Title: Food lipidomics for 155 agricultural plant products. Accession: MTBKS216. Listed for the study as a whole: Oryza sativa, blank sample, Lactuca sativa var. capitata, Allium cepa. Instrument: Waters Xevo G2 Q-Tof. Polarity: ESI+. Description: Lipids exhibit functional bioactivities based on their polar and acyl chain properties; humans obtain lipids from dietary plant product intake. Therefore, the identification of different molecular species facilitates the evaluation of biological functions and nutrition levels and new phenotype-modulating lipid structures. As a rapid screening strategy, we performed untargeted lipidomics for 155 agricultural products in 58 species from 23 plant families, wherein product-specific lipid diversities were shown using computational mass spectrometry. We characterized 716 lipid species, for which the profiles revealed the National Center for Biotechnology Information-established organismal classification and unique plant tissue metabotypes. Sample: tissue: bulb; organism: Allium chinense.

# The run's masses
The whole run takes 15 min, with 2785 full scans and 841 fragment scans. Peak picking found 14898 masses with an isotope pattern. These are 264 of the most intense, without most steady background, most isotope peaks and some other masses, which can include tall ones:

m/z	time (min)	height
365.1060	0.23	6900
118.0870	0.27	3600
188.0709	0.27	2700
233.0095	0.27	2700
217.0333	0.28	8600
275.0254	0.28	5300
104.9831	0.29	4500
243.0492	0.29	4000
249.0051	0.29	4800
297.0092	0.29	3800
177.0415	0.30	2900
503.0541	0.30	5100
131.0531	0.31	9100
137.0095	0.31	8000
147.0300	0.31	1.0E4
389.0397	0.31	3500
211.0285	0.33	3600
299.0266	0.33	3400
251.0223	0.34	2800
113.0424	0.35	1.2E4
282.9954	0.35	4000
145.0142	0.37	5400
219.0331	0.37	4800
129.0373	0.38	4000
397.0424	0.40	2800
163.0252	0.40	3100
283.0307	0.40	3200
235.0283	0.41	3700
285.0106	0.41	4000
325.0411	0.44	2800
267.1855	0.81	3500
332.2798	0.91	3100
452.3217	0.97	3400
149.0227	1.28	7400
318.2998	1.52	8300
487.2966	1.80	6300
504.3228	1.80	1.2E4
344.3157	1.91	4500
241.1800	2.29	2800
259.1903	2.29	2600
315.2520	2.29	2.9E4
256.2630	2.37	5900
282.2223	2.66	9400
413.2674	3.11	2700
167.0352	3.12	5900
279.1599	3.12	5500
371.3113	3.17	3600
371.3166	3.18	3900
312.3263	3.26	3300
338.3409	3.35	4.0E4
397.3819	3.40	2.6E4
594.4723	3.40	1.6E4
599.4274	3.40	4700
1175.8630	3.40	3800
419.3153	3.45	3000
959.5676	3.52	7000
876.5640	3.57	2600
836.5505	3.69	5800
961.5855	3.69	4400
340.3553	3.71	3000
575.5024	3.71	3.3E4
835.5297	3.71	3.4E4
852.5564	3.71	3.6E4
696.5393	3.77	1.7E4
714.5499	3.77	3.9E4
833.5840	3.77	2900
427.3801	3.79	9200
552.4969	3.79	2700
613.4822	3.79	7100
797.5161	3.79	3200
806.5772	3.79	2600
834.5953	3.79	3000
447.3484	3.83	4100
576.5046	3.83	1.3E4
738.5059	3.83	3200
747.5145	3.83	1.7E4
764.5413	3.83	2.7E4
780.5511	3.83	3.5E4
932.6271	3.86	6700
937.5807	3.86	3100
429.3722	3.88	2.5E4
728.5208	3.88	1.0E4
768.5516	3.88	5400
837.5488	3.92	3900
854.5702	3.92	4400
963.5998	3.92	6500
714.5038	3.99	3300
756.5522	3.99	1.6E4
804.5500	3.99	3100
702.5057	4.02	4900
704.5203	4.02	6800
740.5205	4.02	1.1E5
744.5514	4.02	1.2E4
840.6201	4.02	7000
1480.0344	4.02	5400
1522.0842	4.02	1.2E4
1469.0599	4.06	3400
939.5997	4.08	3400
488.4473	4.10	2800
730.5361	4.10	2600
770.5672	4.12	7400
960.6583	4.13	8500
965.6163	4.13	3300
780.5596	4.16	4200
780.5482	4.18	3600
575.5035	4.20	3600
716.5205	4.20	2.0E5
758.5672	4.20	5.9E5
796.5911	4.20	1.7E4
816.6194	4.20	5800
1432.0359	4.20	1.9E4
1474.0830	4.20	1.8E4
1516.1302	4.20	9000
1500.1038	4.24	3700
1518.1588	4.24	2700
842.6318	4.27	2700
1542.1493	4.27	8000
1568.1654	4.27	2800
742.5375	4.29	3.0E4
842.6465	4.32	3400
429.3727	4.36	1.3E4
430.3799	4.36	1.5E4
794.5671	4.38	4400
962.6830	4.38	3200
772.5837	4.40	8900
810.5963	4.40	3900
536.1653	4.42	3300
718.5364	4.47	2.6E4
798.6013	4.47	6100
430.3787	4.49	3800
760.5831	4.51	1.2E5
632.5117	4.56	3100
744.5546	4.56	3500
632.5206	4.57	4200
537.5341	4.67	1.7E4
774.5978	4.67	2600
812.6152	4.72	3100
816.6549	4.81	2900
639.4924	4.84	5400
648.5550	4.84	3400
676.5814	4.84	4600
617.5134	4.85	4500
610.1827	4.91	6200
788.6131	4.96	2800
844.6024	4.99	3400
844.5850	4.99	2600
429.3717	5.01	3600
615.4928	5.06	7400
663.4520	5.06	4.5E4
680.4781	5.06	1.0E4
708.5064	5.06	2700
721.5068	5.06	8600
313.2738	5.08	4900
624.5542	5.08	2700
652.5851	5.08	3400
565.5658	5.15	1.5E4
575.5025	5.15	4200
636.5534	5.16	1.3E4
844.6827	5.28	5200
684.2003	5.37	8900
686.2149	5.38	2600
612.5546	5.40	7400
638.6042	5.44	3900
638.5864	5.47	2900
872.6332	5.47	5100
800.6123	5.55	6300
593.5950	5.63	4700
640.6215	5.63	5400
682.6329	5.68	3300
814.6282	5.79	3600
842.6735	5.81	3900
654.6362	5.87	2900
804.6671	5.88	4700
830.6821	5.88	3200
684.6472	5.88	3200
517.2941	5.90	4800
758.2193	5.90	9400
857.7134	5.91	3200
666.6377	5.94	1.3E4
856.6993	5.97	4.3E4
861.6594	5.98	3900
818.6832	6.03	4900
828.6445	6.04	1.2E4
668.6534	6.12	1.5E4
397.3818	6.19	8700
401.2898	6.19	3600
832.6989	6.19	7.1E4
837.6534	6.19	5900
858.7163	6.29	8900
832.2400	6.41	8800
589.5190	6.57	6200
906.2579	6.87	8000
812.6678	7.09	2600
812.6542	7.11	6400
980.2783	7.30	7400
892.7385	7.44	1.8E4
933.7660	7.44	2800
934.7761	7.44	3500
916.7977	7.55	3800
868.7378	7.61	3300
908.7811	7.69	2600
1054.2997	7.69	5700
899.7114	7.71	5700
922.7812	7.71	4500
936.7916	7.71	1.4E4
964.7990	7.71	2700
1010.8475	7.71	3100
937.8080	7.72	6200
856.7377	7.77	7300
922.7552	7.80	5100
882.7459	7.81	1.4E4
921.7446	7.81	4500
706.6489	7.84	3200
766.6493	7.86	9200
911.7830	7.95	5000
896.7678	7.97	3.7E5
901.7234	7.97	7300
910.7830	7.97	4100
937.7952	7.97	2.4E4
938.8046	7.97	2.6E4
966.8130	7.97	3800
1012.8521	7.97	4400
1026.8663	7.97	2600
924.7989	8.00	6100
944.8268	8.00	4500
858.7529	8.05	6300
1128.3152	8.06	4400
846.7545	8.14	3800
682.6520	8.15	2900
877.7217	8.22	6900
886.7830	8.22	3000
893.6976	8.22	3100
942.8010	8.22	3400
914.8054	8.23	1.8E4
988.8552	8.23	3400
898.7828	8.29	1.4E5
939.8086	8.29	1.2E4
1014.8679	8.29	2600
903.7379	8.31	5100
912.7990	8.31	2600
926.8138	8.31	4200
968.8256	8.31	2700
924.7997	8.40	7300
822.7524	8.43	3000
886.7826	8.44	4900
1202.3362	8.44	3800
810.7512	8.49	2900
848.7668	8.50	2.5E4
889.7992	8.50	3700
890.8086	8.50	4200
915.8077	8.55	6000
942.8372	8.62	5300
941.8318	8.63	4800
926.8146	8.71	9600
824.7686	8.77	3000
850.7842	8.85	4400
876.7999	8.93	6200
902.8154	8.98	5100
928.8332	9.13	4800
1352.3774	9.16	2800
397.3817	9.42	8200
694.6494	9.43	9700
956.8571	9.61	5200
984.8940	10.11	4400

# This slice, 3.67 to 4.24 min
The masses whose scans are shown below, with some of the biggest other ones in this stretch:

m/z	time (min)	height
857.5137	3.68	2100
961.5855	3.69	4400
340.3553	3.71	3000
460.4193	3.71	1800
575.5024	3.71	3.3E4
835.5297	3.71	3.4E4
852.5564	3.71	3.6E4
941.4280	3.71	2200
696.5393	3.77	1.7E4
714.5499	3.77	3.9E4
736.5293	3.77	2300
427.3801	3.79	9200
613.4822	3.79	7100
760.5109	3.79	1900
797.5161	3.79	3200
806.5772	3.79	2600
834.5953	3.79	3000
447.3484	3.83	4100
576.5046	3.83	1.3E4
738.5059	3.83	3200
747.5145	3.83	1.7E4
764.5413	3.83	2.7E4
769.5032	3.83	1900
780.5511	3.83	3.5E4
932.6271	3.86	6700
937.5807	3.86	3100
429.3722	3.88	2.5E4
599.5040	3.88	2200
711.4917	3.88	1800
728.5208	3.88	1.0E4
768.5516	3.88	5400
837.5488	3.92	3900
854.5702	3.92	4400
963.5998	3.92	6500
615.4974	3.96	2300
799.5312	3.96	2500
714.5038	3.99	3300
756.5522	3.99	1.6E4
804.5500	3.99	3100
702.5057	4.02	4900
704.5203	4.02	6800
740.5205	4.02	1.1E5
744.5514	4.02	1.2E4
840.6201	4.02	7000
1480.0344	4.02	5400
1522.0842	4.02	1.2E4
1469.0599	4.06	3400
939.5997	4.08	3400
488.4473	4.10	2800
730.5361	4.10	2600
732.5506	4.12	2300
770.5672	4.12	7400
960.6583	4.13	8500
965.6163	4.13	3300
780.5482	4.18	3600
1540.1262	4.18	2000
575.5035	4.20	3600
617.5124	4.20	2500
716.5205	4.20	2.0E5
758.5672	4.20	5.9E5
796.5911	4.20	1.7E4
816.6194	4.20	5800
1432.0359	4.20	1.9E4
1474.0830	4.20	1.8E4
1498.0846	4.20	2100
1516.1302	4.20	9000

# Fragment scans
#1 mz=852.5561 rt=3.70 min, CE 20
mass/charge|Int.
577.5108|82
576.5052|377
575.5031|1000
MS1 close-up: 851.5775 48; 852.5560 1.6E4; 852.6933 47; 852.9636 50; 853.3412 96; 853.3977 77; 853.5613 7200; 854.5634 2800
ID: Level 3: PI 34:2 | C43H79O13P | [M+NH4]+.
Peak formulas, by exact mass: 575.5031: C37H67O4+

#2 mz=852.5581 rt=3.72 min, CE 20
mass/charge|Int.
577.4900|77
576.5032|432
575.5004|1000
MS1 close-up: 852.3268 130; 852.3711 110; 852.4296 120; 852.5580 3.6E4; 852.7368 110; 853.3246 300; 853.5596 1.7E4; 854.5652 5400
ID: Fragments are those of a phosphatidylinositol. Mass fits PI 34:2, C43H79O13P, as [M+NH4]+. Only the total of carbons and double bonds is known.

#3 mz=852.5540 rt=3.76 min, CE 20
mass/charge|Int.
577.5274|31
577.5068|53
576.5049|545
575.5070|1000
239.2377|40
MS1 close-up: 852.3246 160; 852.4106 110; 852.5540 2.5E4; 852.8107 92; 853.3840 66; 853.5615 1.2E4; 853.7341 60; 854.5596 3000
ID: Fragments are those of a phosphatidylinositol. Mass fits PI 34:2, C43H79O13P, as [M+NH4]+.
Peak formulas, by exact mass: 575.5070: C37H67O4+

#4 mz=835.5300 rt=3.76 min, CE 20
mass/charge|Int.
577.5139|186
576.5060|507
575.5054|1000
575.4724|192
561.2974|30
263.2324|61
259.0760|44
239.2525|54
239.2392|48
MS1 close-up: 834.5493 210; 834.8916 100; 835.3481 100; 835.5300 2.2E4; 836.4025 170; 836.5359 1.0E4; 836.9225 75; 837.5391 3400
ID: Comes out with scan 1, and together they fit one molecule, C43H79O13P, as [M+NH4]+ there and [M+H]+ here. That would make the ion C43H80O13P+.
Peak formulas, by exact mass: 575.5054: C37H67O4+; 239.2392: C16H31O+

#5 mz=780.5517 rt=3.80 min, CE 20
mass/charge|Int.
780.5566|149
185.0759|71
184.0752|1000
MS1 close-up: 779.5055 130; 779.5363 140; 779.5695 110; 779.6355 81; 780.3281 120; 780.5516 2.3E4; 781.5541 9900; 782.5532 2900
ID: Likely formula C44H78NO8P ([M+H]+, ion C44H79NO8P+). (p = 0.99) Likely class: Glycerophospholipids.

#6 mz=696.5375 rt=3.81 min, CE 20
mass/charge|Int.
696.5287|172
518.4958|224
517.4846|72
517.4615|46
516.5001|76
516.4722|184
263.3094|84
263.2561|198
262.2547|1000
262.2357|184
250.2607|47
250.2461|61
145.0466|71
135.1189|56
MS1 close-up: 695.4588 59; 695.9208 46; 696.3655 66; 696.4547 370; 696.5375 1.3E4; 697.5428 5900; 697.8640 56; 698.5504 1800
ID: Ion formula C40H74NO8+; adduct and structure open. (p = 1.00). Likely class: Sphingolipids.
Peak formulas, by exact mass: 518.4958: C34H64NO2+; 517.4846: C31H65O5+; 517.4615: C34H61O3+; 516.5001: C31H66NO4+; 516.4722: C34H62NO2+; 262.2547: C18H32N+; 262.2357: C14H32NO3+

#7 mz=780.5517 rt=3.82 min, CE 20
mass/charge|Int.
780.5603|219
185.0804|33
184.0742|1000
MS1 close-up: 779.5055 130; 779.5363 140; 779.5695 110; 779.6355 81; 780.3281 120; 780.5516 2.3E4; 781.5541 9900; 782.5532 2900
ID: phosphatidylcholine; PC 36:5; C44H78NO8P; [M+H]+.

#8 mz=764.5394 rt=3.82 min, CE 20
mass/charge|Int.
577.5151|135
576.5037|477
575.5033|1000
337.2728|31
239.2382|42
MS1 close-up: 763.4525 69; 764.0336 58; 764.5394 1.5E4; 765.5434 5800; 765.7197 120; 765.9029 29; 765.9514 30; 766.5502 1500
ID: Lipid: PG 34:2 (C40H75O10P, [M+NH4]+).
Peak formulas, by exact mass: 575.5033: C37H67O4+; 239.2382: C16H31O+

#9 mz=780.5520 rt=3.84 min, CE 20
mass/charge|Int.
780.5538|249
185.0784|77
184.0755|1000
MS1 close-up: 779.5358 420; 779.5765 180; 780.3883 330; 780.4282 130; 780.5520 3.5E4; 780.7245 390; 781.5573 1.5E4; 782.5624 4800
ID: Likely formula C44H78NO8P ([M+H]+, ion C44H79NO8P+). (p = 0.99). Likely class: Glycerophospholipids.
Peak formulas, by exact mass: 780.5538: C44H79NO8P+ (precursor); 184.0755: C12H10NO+

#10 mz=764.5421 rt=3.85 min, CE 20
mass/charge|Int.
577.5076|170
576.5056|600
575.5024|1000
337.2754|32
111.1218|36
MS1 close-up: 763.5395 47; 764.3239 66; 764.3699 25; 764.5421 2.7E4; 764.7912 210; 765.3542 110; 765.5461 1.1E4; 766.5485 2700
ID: PG 34:2, C40H75O10P, [M+NH4]+; phosphatidylglycerol (or its isomer BMP) by its class-specific fragments. Sum composition; the individual chains are not resolved.
Peak formulas, by exact mass: 575.5024: C37H67O4+

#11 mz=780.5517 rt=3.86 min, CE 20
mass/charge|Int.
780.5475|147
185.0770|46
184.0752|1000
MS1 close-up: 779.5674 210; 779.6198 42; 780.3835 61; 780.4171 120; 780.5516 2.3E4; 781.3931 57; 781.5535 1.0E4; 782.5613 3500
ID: Lipid: PC 36:5 (C44H78NO8P, [M+H]+). Only the total of carbons and double bonds is known.

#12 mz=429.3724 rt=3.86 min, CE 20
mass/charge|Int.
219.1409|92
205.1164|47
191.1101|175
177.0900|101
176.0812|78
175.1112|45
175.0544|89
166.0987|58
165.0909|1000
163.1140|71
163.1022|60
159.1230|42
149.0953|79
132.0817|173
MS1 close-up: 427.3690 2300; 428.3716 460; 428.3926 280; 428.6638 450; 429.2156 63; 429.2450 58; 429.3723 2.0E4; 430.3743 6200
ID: Ion formula C29H49O2+; adduct and structure open. (p = 0.92).
Peak formulas, by exact mass: 177.0900: C11H13O2+; 175.1112: C12H15O+; 165.0909: C10H13O2+; 149.0953: C10H13O+

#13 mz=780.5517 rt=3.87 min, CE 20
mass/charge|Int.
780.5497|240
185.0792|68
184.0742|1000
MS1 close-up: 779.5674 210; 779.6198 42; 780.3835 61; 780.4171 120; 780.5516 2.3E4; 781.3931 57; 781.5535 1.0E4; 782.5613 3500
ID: PC 36:5, C44H78NO8P, [M+H]+; phosphatidylcholine by its class-specific fragments. Only the total of carbons and double bonds is known.

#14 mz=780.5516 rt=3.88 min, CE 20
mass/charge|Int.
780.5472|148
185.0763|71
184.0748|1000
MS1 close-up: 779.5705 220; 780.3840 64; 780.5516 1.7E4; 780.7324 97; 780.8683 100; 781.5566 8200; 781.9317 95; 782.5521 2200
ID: Likely formula C44H78NO8P ([M+H]+, ion C44H79NO8P+). (p = 0.92) Likely class: Glycerophospholipids.

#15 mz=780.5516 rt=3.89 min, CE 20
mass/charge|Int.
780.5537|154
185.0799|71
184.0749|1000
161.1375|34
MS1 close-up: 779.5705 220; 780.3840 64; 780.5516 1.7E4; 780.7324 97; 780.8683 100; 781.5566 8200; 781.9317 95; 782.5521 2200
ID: Level 3: PC 36:5 | C44H78NO8P | [M+H]+. Only the total of carbons and double bonds is known.

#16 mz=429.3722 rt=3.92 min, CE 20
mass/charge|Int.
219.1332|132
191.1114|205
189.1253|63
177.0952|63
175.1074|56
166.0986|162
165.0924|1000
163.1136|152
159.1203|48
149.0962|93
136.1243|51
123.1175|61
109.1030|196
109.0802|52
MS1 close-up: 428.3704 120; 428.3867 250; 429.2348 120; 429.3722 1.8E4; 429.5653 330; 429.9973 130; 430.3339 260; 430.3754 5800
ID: Ion formula C29H49O2+; adduct and structure open. (p = 0.94).
Peak formulas, by exact mass: 189.1253: C13H17O+; 165.0924: C10H13O2+; 149.0962: C10H13O+; 123.1175: C9H15+

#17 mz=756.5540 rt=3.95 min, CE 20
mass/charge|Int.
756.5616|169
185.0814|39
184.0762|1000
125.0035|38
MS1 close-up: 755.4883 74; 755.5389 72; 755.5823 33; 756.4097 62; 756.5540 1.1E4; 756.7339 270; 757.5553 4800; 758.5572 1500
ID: Likely formula C42H78NO8P ([M+H]+, ion C42H79NO8P+). (p = 0.98). Likely class: Glycerophospholipids.
Peak formulas, by exact mass: 756.5616: C42H79NO8P+ (precursor); 184.0762: C12H10NO+

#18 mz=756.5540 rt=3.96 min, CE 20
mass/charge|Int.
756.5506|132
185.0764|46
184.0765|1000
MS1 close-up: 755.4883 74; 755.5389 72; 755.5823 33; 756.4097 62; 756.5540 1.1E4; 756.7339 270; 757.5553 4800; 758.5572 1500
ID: Likely formula C42H78NO8P ([M+H]+, ion C42H79NO8P+). (p = 0.98). Likely class: Glycerophospholipids.
Peak formulas, by exact mass: 756.5506: C42H79NO8P+ (precursor); 184.0765: C12H10NO+

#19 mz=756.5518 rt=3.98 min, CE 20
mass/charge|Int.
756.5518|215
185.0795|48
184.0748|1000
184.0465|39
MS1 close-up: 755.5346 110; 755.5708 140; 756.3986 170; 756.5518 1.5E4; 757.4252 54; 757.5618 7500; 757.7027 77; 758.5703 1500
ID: [M+H]+ of PC 34:3, C42H78NO8P (rule-based lipid annotation). Sum composition; the individual chains are not resolved.

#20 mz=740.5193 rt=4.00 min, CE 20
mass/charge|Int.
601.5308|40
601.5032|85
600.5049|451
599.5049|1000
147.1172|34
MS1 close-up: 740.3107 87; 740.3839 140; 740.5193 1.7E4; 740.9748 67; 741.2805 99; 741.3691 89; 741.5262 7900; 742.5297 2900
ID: phosphatidylethanolamine; PE 36:4; C41H74NO8P; [M+H]+. Sum composition; the individual chains are not resolved.
Peak formulas, by exact mass: 599.5049: C39H67O4+

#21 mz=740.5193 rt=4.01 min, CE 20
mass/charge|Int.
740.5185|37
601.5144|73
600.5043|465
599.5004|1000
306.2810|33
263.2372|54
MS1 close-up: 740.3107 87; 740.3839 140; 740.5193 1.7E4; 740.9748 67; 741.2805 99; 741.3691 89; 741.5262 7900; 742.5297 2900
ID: Lipid: PE 36:4 (C41H74NO8P, [M+H]+).
Peak formulas, by exact mass: 740.5185: C41H75NO8P+ (precursor); 599.5004: C39H67O4+; 263.2372: C18H31O+

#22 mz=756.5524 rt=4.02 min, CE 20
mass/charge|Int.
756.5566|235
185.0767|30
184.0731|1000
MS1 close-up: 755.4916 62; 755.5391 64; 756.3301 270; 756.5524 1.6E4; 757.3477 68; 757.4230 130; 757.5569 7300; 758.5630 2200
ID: [M+H]+ of PC 34:3, C42H78NO8P (rule-based lipid annotation).
Peak formulas, by exact mass: 756.5566: C42H79NO8P+ (precursor); 184.0731: C5H15NO4P+

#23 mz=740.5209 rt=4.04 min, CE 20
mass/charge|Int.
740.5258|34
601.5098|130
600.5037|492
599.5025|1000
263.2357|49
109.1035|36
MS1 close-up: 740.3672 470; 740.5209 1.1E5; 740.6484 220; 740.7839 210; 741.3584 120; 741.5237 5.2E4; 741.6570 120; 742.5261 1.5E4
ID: phosphatidylethanolamine; PE 36:4; C41H74NO8P; [M+H]+. Only the total of carbons and double bonds is known.
Peak formulas, by exact mass: 740.5258: C41H75NO8P+ (precursor); 599.5025: C39H67O4+; 263.2357: C18H31O+

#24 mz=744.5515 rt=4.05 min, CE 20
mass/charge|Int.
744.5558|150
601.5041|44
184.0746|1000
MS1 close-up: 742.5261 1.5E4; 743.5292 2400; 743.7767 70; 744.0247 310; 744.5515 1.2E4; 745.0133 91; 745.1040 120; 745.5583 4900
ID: Ion formula C41H79NO8P+; adduct and structure open. (p = 1.00) Likely class: Glycerophospholipids.

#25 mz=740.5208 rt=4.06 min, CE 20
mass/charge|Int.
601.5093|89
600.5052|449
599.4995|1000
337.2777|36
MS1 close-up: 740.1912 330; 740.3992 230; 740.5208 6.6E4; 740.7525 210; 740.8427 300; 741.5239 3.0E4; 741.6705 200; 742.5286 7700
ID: Level 3: PE 36:4 | C41H74NO8P | [M+H]+. Only the total of carbons and double bonds is known.
Peak formulas, by exact mass: 599.4995: C39H67O4+

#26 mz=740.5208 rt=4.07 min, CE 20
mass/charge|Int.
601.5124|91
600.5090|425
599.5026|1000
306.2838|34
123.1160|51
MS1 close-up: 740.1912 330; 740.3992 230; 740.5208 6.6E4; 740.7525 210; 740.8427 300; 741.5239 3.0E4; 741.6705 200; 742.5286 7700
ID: PE 36:4, C41H74NO8P, [M+H]+; phosphatidylethanolamine by its class-specific fragments. Sum composition; the individual chains are not resolved.
Peak formulas, by exact mass: 600.5090: C35H71NO4P+; 599.5026: C39H67O4+; 123.1160: C9H15+

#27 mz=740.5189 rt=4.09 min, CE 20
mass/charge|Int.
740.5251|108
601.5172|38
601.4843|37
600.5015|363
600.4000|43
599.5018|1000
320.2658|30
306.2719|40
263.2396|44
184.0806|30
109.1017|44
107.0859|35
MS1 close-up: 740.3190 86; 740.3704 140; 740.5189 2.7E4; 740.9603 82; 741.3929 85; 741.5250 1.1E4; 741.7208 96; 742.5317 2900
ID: phosphatidylethanolamine; PE 36:4; C41H74NO8P; [M+H]+.
Peak formulas, by exact mass: 740.5251: C41H75NO8P+ (precursor); 600.5015: C38H66NO4+; 600.4000: C32H59NO7P+; 599.5018: C39H67O4+; 263.2396: C18H31O+; 109.1017: C8H13+

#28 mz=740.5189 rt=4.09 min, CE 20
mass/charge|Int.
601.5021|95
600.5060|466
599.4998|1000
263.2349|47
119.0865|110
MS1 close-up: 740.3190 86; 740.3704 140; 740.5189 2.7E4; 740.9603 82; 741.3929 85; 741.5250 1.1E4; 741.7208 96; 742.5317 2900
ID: PE 36:4, C41H74NO8P, [M+H]+; phosphatidylethanolamine by its class-specific fragments.
Peak formulas, by exact mass: 599.4998: C39H67O4+; 263.2349: C18H31O+; 119.0865: C9H11+

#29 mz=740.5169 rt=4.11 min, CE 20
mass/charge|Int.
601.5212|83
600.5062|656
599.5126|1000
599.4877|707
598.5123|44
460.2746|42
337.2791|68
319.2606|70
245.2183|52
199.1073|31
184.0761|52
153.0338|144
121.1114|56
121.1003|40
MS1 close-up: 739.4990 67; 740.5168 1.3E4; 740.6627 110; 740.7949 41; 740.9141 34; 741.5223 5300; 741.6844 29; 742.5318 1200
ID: Ion formula C41H75NO8P+; adduct and structure open. (p = 0.91). Likely class: Glycerophospholipids.
Peak formulas, by exact mass: 601.5212: C39H69O4+; 600.5062: C35H71NO4P+; 599.5126: C36H72O4P+; 319.2606: C21H35O2+; 184.0761: C12H10NO+

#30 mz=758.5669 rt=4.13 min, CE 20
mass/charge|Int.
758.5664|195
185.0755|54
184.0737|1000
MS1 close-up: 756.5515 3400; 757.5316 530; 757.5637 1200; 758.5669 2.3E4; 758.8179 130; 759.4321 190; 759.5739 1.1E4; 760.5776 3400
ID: Likely formula C42H80NO8P ([M+H]+, ion C42H81NO8P+). (p = 0.92) Likely class: Glycerophospholipids.

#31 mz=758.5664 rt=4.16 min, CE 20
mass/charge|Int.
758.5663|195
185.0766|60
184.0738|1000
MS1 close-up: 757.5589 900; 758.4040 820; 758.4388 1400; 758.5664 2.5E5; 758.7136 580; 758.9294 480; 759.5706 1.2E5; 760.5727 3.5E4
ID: Fragments are those of a phosphatidylcholine. Mass fits PC 34:2, C42H80NO8P, as [M+H]+.

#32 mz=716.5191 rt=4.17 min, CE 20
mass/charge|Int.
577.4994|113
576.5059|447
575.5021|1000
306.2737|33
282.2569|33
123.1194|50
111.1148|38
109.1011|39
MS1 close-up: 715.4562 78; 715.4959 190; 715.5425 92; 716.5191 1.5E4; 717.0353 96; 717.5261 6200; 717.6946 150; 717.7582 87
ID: Fragments are those of a phosphatidylethanolamine. Mass fits PE 34:2, C39H74NO8P, as [M+H]+.
Peak formulas, by exact mass: 575.5021: C37H67O4+

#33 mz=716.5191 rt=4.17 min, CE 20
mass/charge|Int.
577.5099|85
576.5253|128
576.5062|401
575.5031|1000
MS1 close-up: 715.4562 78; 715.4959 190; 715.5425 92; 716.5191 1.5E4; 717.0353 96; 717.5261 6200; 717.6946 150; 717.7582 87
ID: Lipid: PE 34:2 (C39H74NO8P, [M+H]+). Sum composition; the individual chains are not resolved.
Peak formulas, by exact mass: 575.5031: C37H67O4+

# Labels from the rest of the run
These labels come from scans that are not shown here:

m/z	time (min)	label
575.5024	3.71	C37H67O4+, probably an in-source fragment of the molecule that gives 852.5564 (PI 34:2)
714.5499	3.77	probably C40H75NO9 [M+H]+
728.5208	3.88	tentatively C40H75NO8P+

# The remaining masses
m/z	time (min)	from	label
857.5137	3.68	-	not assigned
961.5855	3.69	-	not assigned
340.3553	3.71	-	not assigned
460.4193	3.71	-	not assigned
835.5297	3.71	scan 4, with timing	probably [M+H]+ of the molecule that gives 852.5564 (PI 34:2)
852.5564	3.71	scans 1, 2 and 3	PI 34:2, C43H79O13P [M+NH4]+
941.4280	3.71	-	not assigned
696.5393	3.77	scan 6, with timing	probably [M+H-H2O]+ of the molecule that gives 714.5499 (C40H75NO9)
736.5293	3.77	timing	probably [M+Na]+ of the molecule that gives 714.5499 (C40H75NO9)
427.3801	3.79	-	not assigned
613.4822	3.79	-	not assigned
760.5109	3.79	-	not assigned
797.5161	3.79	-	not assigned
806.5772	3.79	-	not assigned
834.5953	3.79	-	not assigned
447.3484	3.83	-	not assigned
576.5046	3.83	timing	probably an in-source fragment of the molecule that gives 764.5413 (PG 34:2 or its isomer BMP)
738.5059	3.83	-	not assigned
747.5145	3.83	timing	probably [M+H]+ of the molecule that gives 764.5413 (PG 34:2 or its isomer BMP)
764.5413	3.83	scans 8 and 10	PG 34:2 or its isomer BMP, C40H75O10P [M+NH4]+
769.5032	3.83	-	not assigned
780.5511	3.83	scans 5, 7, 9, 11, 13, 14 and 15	PC 36:5, C44H78NO8P [M+H]+
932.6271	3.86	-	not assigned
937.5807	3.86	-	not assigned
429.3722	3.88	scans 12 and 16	C29H49O2+
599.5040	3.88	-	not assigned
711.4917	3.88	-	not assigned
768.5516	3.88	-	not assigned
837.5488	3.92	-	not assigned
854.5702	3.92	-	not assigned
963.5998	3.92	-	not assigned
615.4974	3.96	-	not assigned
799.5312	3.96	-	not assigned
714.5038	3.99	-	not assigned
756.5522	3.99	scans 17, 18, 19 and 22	PC 34:3, C42H78NO8P [M+H]+
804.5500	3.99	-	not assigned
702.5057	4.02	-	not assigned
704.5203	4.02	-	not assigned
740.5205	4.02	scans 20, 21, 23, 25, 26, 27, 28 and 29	PE 36:4, C41H74NO8P [M+H]+
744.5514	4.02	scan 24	C41H79NO8P+
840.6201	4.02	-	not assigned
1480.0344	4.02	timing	probably [2M+H]+ of the molecule that gives 740.5205 (PE 36:4)
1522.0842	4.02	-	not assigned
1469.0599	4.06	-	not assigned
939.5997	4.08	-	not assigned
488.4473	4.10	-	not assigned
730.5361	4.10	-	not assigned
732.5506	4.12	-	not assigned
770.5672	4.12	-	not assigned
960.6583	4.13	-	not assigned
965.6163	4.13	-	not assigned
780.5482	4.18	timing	probably [M+Na]+ of the molecule that gives 758.5672 (PC 34:2)
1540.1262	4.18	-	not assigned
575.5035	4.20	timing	probably an in-source fragment of the molecule that gives 716.5205 (PE 34:2)
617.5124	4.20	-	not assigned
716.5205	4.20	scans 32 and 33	PE 34:2, C39H74NO8P [M+H]+
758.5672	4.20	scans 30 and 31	PC 34:2, C42H80NO8P [M+H]+
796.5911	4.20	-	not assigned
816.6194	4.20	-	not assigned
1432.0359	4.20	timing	probably [2M+H]+ of the molecule that gives 716.5205 (PE 34:2)
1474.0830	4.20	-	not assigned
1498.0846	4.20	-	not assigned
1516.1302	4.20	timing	probably [2M+H]+ of the molecule that gives 758.5672 (PC 34:2)

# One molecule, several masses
- At 3.71 min, 3 masses probably come from one molecule, PI 34:2 (C43H79O13P): 852.5564 [M+NH4]+, 835.5297 [M+H]+ and 575.5024 fragment.
- At 3.77 min, 3 masses probably come from one molecule, C40H75NO9: 714.5499 [M+H]+, 736.5293 [M+Na]+ and 696.5393 [M+H-H2O]+.
- At 3.83 min, 3 masses probably come from one molecule, PG 34:2 or its isomer BMP (C40H75O10P): 764.5413 [M+NH4]+, 747.5145 [M+H]+ and 576.5046 fragment.
- At 4.02 min, 2 masses probably come from one molecule, PE 36:4 (C41H74NO8P): 740.5205 [M+H]+ and 1480.0344 [2M+H]+.
- At 4.20 min, 3 masses probably come from one molecule, PC 34:2 (C42H80NO8P): 758.5672 [M+H]+, 780.5482 [M+Na]+ and 1516.1302 [2M+H]+.
- At 4.20 min, 3 masses probably come from one molecule, PE 34:2 (C39H74NO8P): 716.5205 [M+H]+, 1432.0359 [2M+H]+ and 575.5035 fragment.